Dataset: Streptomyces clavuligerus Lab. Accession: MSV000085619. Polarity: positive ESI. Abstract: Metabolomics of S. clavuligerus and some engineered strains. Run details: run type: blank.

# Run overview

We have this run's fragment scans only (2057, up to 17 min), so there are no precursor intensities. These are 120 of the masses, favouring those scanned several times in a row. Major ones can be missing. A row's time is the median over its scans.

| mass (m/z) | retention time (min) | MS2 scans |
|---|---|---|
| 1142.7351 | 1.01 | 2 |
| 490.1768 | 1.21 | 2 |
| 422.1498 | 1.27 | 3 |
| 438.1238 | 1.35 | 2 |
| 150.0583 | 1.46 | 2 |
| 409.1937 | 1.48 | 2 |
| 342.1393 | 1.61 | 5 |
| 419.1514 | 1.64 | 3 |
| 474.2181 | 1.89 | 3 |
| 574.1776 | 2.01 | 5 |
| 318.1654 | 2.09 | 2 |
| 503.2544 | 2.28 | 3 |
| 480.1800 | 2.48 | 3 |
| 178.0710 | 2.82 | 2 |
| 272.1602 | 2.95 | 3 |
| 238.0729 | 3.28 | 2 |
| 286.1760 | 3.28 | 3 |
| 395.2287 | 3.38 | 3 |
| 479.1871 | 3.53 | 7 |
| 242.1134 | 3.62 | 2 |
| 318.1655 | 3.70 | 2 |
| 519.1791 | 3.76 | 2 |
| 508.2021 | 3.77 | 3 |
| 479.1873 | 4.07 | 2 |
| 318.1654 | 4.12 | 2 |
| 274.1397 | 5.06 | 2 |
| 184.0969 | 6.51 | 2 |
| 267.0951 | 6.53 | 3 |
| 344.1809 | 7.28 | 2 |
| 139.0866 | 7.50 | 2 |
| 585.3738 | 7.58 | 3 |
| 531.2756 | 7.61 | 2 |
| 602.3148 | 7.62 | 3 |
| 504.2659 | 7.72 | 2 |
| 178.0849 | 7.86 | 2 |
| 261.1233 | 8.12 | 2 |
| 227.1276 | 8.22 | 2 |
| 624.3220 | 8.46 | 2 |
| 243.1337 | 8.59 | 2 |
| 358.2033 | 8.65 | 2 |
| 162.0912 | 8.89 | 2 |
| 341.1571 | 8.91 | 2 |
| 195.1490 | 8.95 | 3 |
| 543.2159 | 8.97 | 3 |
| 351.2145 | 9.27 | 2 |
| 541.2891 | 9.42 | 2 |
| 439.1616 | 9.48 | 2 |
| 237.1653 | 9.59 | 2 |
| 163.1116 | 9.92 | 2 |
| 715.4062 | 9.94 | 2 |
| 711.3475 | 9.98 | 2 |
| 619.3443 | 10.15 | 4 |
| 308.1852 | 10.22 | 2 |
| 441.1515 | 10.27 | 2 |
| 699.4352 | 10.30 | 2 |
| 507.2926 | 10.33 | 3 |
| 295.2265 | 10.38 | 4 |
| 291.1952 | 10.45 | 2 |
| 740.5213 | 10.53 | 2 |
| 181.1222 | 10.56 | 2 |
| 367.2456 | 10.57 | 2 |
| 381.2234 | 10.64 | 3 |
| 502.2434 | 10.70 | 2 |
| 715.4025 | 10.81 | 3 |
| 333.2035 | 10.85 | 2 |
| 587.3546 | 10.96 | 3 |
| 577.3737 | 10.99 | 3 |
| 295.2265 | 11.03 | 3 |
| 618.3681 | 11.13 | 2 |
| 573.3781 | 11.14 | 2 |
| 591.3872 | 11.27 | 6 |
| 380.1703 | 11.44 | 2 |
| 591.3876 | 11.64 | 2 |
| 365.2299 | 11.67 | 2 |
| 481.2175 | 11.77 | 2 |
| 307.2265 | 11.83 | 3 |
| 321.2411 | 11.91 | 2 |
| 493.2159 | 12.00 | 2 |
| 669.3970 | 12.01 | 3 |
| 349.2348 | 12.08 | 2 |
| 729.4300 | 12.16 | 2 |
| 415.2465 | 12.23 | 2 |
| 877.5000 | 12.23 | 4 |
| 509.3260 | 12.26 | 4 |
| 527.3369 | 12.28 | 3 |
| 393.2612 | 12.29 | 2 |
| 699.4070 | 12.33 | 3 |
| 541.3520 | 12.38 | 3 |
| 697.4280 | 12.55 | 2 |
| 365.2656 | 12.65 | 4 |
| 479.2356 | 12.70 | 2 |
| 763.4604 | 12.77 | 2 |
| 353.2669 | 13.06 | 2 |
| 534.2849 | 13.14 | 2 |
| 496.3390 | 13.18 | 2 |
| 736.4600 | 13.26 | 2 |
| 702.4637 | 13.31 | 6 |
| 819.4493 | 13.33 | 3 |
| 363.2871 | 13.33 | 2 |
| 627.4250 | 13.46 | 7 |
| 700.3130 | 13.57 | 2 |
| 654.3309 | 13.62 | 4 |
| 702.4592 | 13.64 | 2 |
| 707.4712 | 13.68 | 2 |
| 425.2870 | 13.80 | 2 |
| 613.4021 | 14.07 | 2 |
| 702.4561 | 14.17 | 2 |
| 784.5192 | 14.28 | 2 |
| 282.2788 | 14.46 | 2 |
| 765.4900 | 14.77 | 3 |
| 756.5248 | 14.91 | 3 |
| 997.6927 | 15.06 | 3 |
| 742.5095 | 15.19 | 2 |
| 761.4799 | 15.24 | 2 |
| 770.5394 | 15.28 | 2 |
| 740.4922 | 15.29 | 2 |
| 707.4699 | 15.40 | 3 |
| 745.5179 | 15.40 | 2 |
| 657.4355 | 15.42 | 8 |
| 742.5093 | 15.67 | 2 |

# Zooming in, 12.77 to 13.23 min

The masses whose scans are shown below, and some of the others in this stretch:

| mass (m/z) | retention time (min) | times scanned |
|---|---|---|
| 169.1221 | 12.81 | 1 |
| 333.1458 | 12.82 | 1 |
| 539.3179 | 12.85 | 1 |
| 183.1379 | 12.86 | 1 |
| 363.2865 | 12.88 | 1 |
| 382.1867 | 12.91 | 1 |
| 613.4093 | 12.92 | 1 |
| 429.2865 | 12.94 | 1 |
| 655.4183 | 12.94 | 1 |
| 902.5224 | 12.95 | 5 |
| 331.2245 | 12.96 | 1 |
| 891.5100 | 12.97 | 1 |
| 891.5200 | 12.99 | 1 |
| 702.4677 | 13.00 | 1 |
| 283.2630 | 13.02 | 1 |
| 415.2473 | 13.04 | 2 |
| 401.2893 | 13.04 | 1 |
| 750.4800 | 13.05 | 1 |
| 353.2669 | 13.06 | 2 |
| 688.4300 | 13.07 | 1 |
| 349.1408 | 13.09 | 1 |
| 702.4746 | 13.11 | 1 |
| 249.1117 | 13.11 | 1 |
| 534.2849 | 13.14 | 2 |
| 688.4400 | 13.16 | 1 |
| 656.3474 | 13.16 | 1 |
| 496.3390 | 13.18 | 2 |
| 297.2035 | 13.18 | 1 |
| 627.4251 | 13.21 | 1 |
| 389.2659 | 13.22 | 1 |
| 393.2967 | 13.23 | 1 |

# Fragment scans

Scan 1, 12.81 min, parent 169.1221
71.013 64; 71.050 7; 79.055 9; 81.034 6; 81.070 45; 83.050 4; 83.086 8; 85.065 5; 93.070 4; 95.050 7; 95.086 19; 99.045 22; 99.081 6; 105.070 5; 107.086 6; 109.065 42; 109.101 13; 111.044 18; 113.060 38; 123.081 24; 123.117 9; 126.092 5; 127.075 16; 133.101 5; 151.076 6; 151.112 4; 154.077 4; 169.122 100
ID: The ion is C10H17O2+.
Peak formulas, by exact mass:
71.013: C3H3O2+ loss of C7H14
71.050: C4H7O+ loss of C6H10O
79.055: C6H7+ loss of C4H10O2
81.034: C5H5O+ loss of C5H12O
81.070: C6H9+ loss of C4H8O2
83.050: C5H7O+ loss of C5H10O
83.086: C6H11+ loss of C4H6O2
85.065: C5H9O+ loss of C5H8O
93.070: C7H9+ loss of C3H8O2
95.050: C6H7O+ loss of C4H10O
95.086: C7H11+ loss of C3H6O2
99.045: C5H7O2+ loss of C5H10
99.081: C6H11O+ loss of C4H6O
105.070: C8H9+
107.086: C8H11+ loss of C2H6O2
109.065: C7H9O+ loss of C3H8O
109.101: C8H13+ loss of C2H4O2
111.044: C6H7O2+ loss of C4H10
113.060: C6H9O2+ loss of C4H8
123.081: C8H11O+ loss of C2H6O
123.117: C9H15+ loss of CH2O2
127.075: C7H11O2+ loss of C3H6
133.101: C10H13+ loss of 2 H2O
151.112: C10H15O+ loss of H2O
169.122: precursor

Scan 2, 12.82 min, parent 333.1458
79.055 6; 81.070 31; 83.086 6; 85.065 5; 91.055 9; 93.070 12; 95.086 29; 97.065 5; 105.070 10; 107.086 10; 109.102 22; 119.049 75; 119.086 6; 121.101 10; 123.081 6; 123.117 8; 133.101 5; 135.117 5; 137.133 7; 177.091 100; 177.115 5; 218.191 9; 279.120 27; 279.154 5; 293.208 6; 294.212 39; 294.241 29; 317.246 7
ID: Small ions: 137.133 C10H17+, 135.117 C10H15+, 133.101 C10H13+, 123.117 C9H15+, 123.081 C8H11O+, 121.101 C9H13+, 119.086 C9H11+, 109.102 C8H13+, 107.086 C8H11+, 105.070 C8H9+, 97.065 C6H9O+, 95.086 C7H11+, 93.070 C7H9+, 91.055 C7H7+, 83.086 C6H11+, 81.070 C6H9+, 79.055 C6H7+. No formula scored well. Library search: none.

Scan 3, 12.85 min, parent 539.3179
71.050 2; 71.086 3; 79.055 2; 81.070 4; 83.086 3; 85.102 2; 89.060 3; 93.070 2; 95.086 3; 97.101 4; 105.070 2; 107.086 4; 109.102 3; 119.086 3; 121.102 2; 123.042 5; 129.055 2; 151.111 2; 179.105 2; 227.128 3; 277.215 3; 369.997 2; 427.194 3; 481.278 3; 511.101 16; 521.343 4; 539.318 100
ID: Small ions: 129.055 C6H9O3+, 121.102 C9H13+, 119.086 C9H11+, 109.102 C8H13+, 107.086 C8H11+, 105.070 C8H9+, 97.101 C7H13+, 95.086 C7H11+, 93.070 C7H9+, 89.060 C4H9O2+, 85.102 C6H13+, 83.086 C6H11+, 81.070 C6H9+, 79.055 C6H7+, 71.086 C5H11+, 71.050 C4H7O+. Possible markers: 89.060 (polyethylene glycol unit). No formula scored well. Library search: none.

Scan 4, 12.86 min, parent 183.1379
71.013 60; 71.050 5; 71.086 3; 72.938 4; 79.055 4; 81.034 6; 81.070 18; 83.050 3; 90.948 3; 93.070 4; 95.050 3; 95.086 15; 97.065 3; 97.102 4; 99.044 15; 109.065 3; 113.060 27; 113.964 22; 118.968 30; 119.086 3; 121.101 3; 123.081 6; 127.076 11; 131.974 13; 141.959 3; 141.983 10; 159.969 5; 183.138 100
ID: Ion C11H19O2+, likely [M+H]+ of C11H18O2; structure open.
Peak formulas, by exact mass:
71.013: C3H3O2+ loss of C8H16
71.050: C4H7O+ loss of C7H12O
71.086: C5H11+ loss of C6H8O2
79.055: C6H7+ loss of C5H12O2
81.034: C5H5O+ loss of C6H14O
81.070: C6H9+ loss of C5H10O2
83.050: C5H7O+ loss of C6H12O
93.070: C7H9+ loss of C4H10O2
95.050: C6H7O+ loss of C5H12O
95.086: C7H11+ loss of C4H8O2
97.065: C6H9O+ loss of C5H10O
97.102: C7H13+ loss of C4H6O2
99.044: C5H7O2+ loss of C6H12
109.065: C7H9O+ loss of C4H10O
113.060: C6H9O2+ loss of C5H10
119.086: C9H11+
121.101: C9H13+ loss of C2H6O2
123.081: C8H11O+ loss of C3H8O
127.076: C7H11O2+ loss of C4H8
183.138: precursor
Ranked candidates for C11H18O2 [M+H]+:
2-hexyl-2,3-dihydropyran-4-one, CCCCCCC1CC(=O)C=CO1 (14%)
something else (86%)

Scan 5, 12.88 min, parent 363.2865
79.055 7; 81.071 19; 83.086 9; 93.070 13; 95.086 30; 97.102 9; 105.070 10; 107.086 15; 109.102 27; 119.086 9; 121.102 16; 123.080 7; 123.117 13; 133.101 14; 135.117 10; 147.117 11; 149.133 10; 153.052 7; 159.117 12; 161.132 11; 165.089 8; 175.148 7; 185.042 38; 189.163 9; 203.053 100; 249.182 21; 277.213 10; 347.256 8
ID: Small ions: 161.132 C12H17+, 159.117 C12H15+, 149.133 C11H17+, 147.117 C11H15+, 135.117 C10H15+, 133.101 C10H13+, 123.117 C9H15+, 123.080 C8H11O+, 121.102 C9H13+, 119.086 C9H11+, 109.102 C8H13+, 107.086 C8H11+, 105.070 C8H9+, 97.102 C7H13+, 95.086 C7H11+, 93.070 C7H9+, 83.086 C6H11+, 81.071 C6H9+, 79.055 C6H7+. No formula scored well. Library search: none.

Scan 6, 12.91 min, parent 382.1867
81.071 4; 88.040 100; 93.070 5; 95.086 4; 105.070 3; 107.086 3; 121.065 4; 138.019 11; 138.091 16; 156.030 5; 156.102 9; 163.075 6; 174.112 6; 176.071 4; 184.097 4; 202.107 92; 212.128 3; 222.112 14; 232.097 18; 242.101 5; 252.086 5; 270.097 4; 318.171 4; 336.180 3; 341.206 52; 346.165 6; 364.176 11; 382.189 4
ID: Ion C19H28NO7+, likely [M+H]+ of C19H27NO7; structure open.
Peak formulas, by exact mass:
81.071: C6H9+
88.040: C3H6NO2+
93.070: C7H9+
138.019: C6H4NO3+
138.091: C8H12NO+
156.030: C6H6NO4+
156.102: C8H14NO2+
163.075: C10H11O2+
174.112: C8H16NO3+
202.107: C9H16NO4+ loss of C10H12O3
222.112: C12H16NO3+ loss of C7H12O4
232.097: C13H14NO3+ loss of C6H14O4
252.086: C12H14NO5+ loss of C7H14O2
318.171: C18H24NO4+ loss of CH2O2 + H2O
346.165: C19H24NO5+ loss of 2 H2O
364.176: C19H26NO6+ loss of H2O
382.189: precursor

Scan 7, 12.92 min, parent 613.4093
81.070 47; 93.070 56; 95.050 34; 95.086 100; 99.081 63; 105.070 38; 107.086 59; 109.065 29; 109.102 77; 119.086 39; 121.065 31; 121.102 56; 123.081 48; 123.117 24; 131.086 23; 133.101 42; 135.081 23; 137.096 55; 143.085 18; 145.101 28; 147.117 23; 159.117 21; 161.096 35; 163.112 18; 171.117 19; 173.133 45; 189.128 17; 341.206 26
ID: Level 3: related to the [M+H]+ ion of carbenoxolone, CC1(C(=O)O)CCC2(C)CCC3(C)C(=CC(=O)C4C5(C)CCC(OC(=O)CCC(=O)O)C(C)(C)C5CCC43C)C2C1, with +C3H6 (+42.0470 Da). (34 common, 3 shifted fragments) Formula C37H56O7, [M+H]+. The formula is firmer than the structure.
Peak formulas, by exact mass:
81.070: C6H9+
93.070: C7H9+
95.050: C6H7O+
95.086: C7H11+
105.070: C8H9+
107.086: C8H11+
109.065: C7H9O+
109.102: C8H13+
119.086: C9H11+
121.065: C8H9O+
121.102: C9H13+
123.081: C8H11O+
123.117: C9H15+
131.086: C10H11+
133.101: C10H13+
135.081: C9H11O+
137.096: C9H13O+
143.085: C11H11+
145.101: C11H13+
147.117: C11H15+
159.117: C12H15+
161.096: C11H13O+
163.112: C11H15O+
171.117: C13H15+
173.133: C13H17+
189.128: C13H17O+

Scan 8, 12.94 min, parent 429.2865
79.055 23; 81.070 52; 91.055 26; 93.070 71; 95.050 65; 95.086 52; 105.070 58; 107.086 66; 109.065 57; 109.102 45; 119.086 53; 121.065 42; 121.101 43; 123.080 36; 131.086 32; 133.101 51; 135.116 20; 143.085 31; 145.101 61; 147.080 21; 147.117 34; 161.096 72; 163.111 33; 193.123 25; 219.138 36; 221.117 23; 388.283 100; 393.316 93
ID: Small ions: 147.117 C11H15+, 145.101 C11H13+, 143.085 C11H11+, 133.101 C10H13+, 131.086 C10H11+, 123.080 C8H11O+, 121.101 C9H13+, 121.065 C8H9O+, 119.086 C9H11+, 109.102 C8H13+, 109.065 C7H9O+, 107.086 C8H11+, 105.070 C8H9+, 95.086 C7H11+, 95.050 C6H7O+, 93.070 C7H9+, 91.055 C7H7+, 81.070 C6H9+, 79.055 C6H7+. Possible markers: 91.055 (benzyl or tropylium). No formula scored well. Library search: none.

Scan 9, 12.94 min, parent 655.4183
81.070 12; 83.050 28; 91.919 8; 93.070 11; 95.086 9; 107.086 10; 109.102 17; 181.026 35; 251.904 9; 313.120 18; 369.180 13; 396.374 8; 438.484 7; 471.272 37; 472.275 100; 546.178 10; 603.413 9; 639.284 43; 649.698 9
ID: Small ions: 109.102 C8H13+, 107.086 C8H11+, 95.086 C7H11+, 93.070 C7H9+, 83.050 C5H7O+, 81.070 C6H9+. No formula scored well. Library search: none.

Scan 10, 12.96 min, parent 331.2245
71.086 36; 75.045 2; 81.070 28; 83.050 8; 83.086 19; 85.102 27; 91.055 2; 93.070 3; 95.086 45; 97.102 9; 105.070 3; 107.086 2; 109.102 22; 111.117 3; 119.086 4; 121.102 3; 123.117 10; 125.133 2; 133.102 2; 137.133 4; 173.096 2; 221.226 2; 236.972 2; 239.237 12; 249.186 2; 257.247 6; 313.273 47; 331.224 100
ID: Small ions: 137.133 C10H17+, 123.117 C9H15+, 121.102 C9H13+, 119.086 C9H11+, 111.117 C8H15+, 109.102 C8H13+, 105.070 C8H9+, 97.102 C7H13+, 95.086 C7H11+, 93.070 C7H9+, 91.055 C7H7+, 85.102 C6H13+, 83.086 C6H11+, 83.050 C5H7O+, 81.070 C6H9+, 71.086 C5H11+. No formula scored well. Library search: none.

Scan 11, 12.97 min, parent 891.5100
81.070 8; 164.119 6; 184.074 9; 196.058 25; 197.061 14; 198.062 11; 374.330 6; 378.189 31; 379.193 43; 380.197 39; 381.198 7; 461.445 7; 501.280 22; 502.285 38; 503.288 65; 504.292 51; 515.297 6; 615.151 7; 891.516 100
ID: Small ions: 164.119 C9H14N3+, 81.070 C6H9+. No formula scored well. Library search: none.

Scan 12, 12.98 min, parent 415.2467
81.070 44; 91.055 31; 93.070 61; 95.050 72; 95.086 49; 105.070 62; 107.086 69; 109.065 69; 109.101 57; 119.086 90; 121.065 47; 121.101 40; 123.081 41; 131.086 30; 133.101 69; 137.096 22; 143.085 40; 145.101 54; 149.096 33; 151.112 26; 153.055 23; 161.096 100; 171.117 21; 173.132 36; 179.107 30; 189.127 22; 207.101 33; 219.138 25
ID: The ion is C25H35O5+.
Peak formulas, by exact mass:
81.070: C6H9+
91.055: C7H7+
93.070: C7H9+
95.050: C6H7O+
95.086: C7H11+
105.070: C8H9+
107.086: C8H11+
109.065: C7H9O+
109.101: C8H13+
119.086: C9H11+
121.065: C8H9O+
121.101: C9H13+
123.081: C8H11O+
131.086: C10H11+
133.101: C10H13+
137.096: C9H13O+
143.085: C11H11+
145.101: C11H13+
149.096: C10H13O+
151.112: C10H15O+
153.055: C8H9O3+
161.096: C11H13O+
171.117: C13H15+
173.132: C13H17+
179.107: C11H15O2+
189.127: C13H17O+
207.101: C12H15O3+
219.138: C14H19O2+ loss of C11H16O3

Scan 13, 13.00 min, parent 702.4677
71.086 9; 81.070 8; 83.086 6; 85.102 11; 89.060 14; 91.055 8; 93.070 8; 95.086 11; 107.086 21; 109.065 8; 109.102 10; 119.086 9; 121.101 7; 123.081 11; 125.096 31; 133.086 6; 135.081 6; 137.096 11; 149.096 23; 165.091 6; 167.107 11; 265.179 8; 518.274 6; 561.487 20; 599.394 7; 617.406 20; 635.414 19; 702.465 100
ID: Small ions: 149.096 C10H13O+, 137.096 C9H13O+, 135.081 C9H11O+, 133.086 C6H13O3+, 125.096 C8H13O+, 123.081 C8H11O+, 121.101 C9H13+, 119.086 C9H11+, 109.102 C8H13+, 109.065 C7H9O+, 107.086 C8H11+, 95.086 C7H11+, 93.070 C7H9+, 91.055 C7H7+, 89.060 C4H9O2+, 85.102 C6H13+, 83.086 C6H11+, 81.070 C6H9+, 71.086 C5H11+. Possible markers: 133.086 (polyethylene glycol unit), 91.055 (benzyl or tropylium), 89.060 (polyethylene glycol unit). Formula candidates: C35H70NNaO9P+ 0.41. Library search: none.

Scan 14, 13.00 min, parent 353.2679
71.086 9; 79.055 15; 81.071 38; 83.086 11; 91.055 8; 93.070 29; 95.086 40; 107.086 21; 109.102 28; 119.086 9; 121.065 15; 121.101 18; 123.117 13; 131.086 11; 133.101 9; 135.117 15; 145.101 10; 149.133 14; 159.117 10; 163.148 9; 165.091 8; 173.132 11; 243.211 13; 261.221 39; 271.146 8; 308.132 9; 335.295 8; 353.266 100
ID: Level 3: C21H36O4 | [M+H]+ | MG 18:3 or isomer.
Peak formulas, by exact mass:
79.055: C6H7+
81.071: C6H9+
83.086: C6H11+
91.055: C7H7+
93.070: C7H9+
95.086: C7H11+
107.086: C8H11+
109.102: C8H13+
119.086: C9H11+
121.065: C8H9O+
121.101: C9H13+
123.117: C9H15+
131.086: C10H11+
133.101: C10H13+
135.117: C10H15+
145.101: C11H13+
149.133: C11H17+
159.117: C12H15+
163.148: C12H19+ loss of C9H18O4
165.091: C10H13O2+ loss of C11H24O2
173.132: C13H17+
243.211: C18H27+
261.221: C18H29O+ loss of C3H8O3
353.266: precursor

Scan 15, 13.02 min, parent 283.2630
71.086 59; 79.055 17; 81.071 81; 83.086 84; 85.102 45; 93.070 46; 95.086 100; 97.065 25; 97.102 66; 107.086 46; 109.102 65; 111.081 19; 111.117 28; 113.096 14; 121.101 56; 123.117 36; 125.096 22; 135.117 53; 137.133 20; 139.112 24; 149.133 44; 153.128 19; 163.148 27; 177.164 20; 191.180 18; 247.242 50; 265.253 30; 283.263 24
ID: C18H34O2, [M+H]+: FA 18:1 or an isomer (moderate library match). The chain is known only by its carbons and double bonds.
Peak formulas, by exact mass:
71.086: C5H11+
79.055: C6H7+
81.071: C6H9+
83.086: C6H11+
85.102: C6H13+ loss of C12H22O2
93.070: C7H9+
95.086: C7H11+ loss of C11H24O2
97.065: C6H9O+ loss of C12H26O
97.102: C7H13+ loss of C11H22O2
107.086: C8H11+
109.102: C8H13+ loss of C10H22O2
111.081: C7H11O+ loss of C11H24O
111.117: C8H15+ loss of C10H20O2
113.096: C7H13O+ loss of C11H22O
121.101: C9H13+
123.117: C9H15+ loss of C9H20O2
125.096: C8H13O+ loss of C10H22O
135.117: C10H15+
137.133: C10H17+ loss of C8H18O2
139.112: C9H15O+ loss of C9H20O
149.133: C11H17+
247.242: C18H31+ loss of 2 H2O
265.253: C18H33O+ loss of H2O
283.263: precursor

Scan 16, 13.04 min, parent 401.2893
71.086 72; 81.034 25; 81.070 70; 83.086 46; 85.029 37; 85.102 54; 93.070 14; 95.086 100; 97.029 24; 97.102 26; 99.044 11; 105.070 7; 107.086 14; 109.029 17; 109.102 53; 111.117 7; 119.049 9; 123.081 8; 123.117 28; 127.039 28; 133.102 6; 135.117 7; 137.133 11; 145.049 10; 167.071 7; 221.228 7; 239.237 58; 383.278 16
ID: The ion is C22H41O6+.
Peak formulas, by exact mass:
71.086: C5H11+
81.034: C5H5O+
81.070: C6H9+
83.086: C6H11+
85.029: C4H5O2+
85.102: C6H13+
93.070: C7H9+
95.086: C7H11+
97.029: C5H5O2+
97.102: C7H13+
99.044: C5H7O2+
105.070: C8H9+
107.086: C8H11+
109.029: C6H5O2+
109.102: C8H13+
111.117: C8H15+
119.049: C8H7O+
123.081: C8H11O+
123.117: C9H15+
127.039: C6H7O3+
133.102: C10H13+
135.117: C10H15+
137.133: C10H17+
145.049: C6H9O4+
167.071: C9H11O3+
221.228: C16H29+ loss of C6H12O6
239.237: C16H31O+ loss of C6H10O5

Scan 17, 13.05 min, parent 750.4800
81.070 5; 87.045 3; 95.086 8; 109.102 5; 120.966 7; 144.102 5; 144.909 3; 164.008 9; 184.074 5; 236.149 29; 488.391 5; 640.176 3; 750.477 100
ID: [M+H]+ of C41H67NO11; best candidate, uncertain: Venturicidin A, CCC(=O)C(C)C(O)C(C)CC(C)C1OC(=O)CC2(O)CC=C(C)C(O2)C(C)=CCCCC(OC2CC(OC(N)=O)C(O)C(C)O2)C=CC(C)CC1C.
Peak formulas, by exact mass:
81.070: C6H9+
87.045: C4H7O2+
95.086: C7H11+
109.102: C8H13+
144.102: C7H14NO2+
236.149: C10H22NO5+
750.477: precursor

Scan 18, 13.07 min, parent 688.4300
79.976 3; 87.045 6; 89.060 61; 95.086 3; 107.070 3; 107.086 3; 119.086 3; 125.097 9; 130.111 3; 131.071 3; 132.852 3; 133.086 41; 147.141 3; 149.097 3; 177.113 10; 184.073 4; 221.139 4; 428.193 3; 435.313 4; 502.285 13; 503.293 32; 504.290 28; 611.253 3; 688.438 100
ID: Small ions: 149.097 C10H13O+, 133.086 C6H13O3+, 125.097 C8H13O+, 107.086 C8H11+, 89.060 C4H9O2+, 87.045 C4H7O2+. Possible markers: 133.086 (polyethylene glycol unit), 89.060 (polyethylene glycol unit). No formula scored well. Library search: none.

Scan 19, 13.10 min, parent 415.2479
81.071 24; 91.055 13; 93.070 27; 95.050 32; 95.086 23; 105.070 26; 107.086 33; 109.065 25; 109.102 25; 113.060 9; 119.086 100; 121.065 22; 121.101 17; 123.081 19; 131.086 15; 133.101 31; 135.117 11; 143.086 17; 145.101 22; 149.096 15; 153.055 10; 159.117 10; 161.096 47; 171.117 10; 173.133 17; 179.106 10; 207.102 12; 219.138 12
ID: The ion is C25H35O5+.
Peak formulas, by exact mass:
81.071: C6H9+
91.055: C7H7+
93.070: C7H9+
95.050: C6H7O+
95.086: C7H11+
105.070: C8H9+
107.086: C8H11+
109.065: C7H9O+
109.102: C8H13+
113.060: C6H9O2+
119.086: C9H11+
121.065: C8H9O+
121.101: C9H13+
123.081: C8H11O+
131.086: C10H11+
133.101: C10H13+
135.117: C10H15+
143.086: C11H11+
145.101: C11H13+
149.096: C10H13O+
153.055: C8H9O3+
159.117: C12H15+
161.096: C11H13O+
171.117: C13H15+
173.133: C13H17+
179.106: C11H15O2+
207.102: C12H15O3+
219.138: C14H19O2+ loss of C11H16O3

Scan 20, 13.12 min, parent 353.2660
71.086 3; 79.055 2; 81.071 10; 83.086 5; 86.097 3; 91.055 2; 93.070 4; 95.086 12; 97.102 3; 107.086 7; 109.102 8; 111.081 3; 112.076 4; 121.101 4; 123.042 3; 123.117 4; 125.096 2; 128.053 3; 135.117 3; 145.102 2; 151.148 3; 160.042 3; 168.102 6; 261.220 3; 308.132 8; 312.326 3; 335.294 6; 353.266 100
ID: Small ions: 151.148 C11H19+, 145.102 C11H13+, 135.117 C10H15+, 125.096 C8H13O+, 123.117 C9H15+, 121.101 C9H13+, 112.076 C6H10NO+, 111.081 C7H11O+, 109.102 C8H13+, 107.086 C8H11+, 97.102 C7H13+, 95.086 C7H11+, 93.070 C7H9+, 91.055 C7H7+, 86.097 C5H12N+, 83.086 C6H11+, 81.071 C6H9+, 79.055 C6H7+, 71.086 C5H11+. Possible markers: 91.055 (benzyl or tropylium), 86.097 (leucine or isoleucine immonium). No formula scored well. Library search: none.

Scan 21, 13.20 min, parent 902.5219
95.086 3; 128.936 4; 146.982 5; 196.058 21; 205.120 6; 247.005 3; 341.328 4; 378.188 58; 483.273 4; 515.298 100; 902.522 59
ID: Ion C47H77NNaO14+, likely [M+Na]+ of C47H77NO14; structure open.
Peak formulas, by exact mass:
196.058: C7H11NNaO4+
205.120: C11H18NaO2+
378.188: C18H29NNaO6+
483.273: C27H40NaO6+
515.298: C28H44NaO7+
902.522: precursor

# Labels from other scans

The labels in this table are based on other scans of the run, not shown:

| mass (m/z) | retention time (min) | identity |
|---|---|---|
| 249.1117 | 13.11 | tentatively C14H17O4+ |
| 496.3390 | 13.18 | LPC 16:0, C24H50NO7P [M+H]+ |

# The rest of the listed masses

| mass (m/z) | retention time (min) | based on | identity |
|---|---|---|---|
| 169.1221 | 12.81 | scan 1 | C10H17O2+ |
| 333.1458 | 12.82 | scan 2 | unassigned |
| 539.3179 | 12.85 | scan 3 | unassigned |
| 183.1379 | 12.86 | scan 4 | probably C11H18O2 [M+H]+ |
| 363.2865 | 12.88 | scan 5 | unassigned |
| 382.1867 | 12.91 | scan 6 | probably C19H27NO7 [M+H]+ |
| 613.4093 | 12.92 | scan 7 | probably C37H56O7 [M+H]+ |
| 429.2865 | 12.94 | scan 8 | unassigned |
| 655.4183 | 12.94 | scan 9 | unassigned |
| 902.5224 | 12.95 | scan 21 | probably C47H77NO14 [M+Na]+ |
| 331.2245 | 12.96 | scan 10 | unassigned |
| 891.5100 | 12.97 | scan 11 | unassigned |
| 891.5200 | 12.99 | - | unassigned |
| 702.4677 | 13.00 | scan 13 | unassigned |
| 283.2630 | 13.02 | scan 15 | tentatively FA 18:1 or an isomer, C18H34O2 [M+H]+ |
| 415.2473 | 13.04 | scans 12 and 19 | C25H35O5+ |
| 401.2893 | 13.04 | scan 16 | C22H41O6+ |
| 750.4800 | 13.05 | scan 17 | tentatively Venturicidin A, C41H67NO11 [M+H]+ |
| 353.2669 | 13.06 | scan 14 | tentatively MG 18:3 or an isomer, C21H36O4 [M+H]+ |
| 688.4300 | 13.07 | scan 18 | unassigned |
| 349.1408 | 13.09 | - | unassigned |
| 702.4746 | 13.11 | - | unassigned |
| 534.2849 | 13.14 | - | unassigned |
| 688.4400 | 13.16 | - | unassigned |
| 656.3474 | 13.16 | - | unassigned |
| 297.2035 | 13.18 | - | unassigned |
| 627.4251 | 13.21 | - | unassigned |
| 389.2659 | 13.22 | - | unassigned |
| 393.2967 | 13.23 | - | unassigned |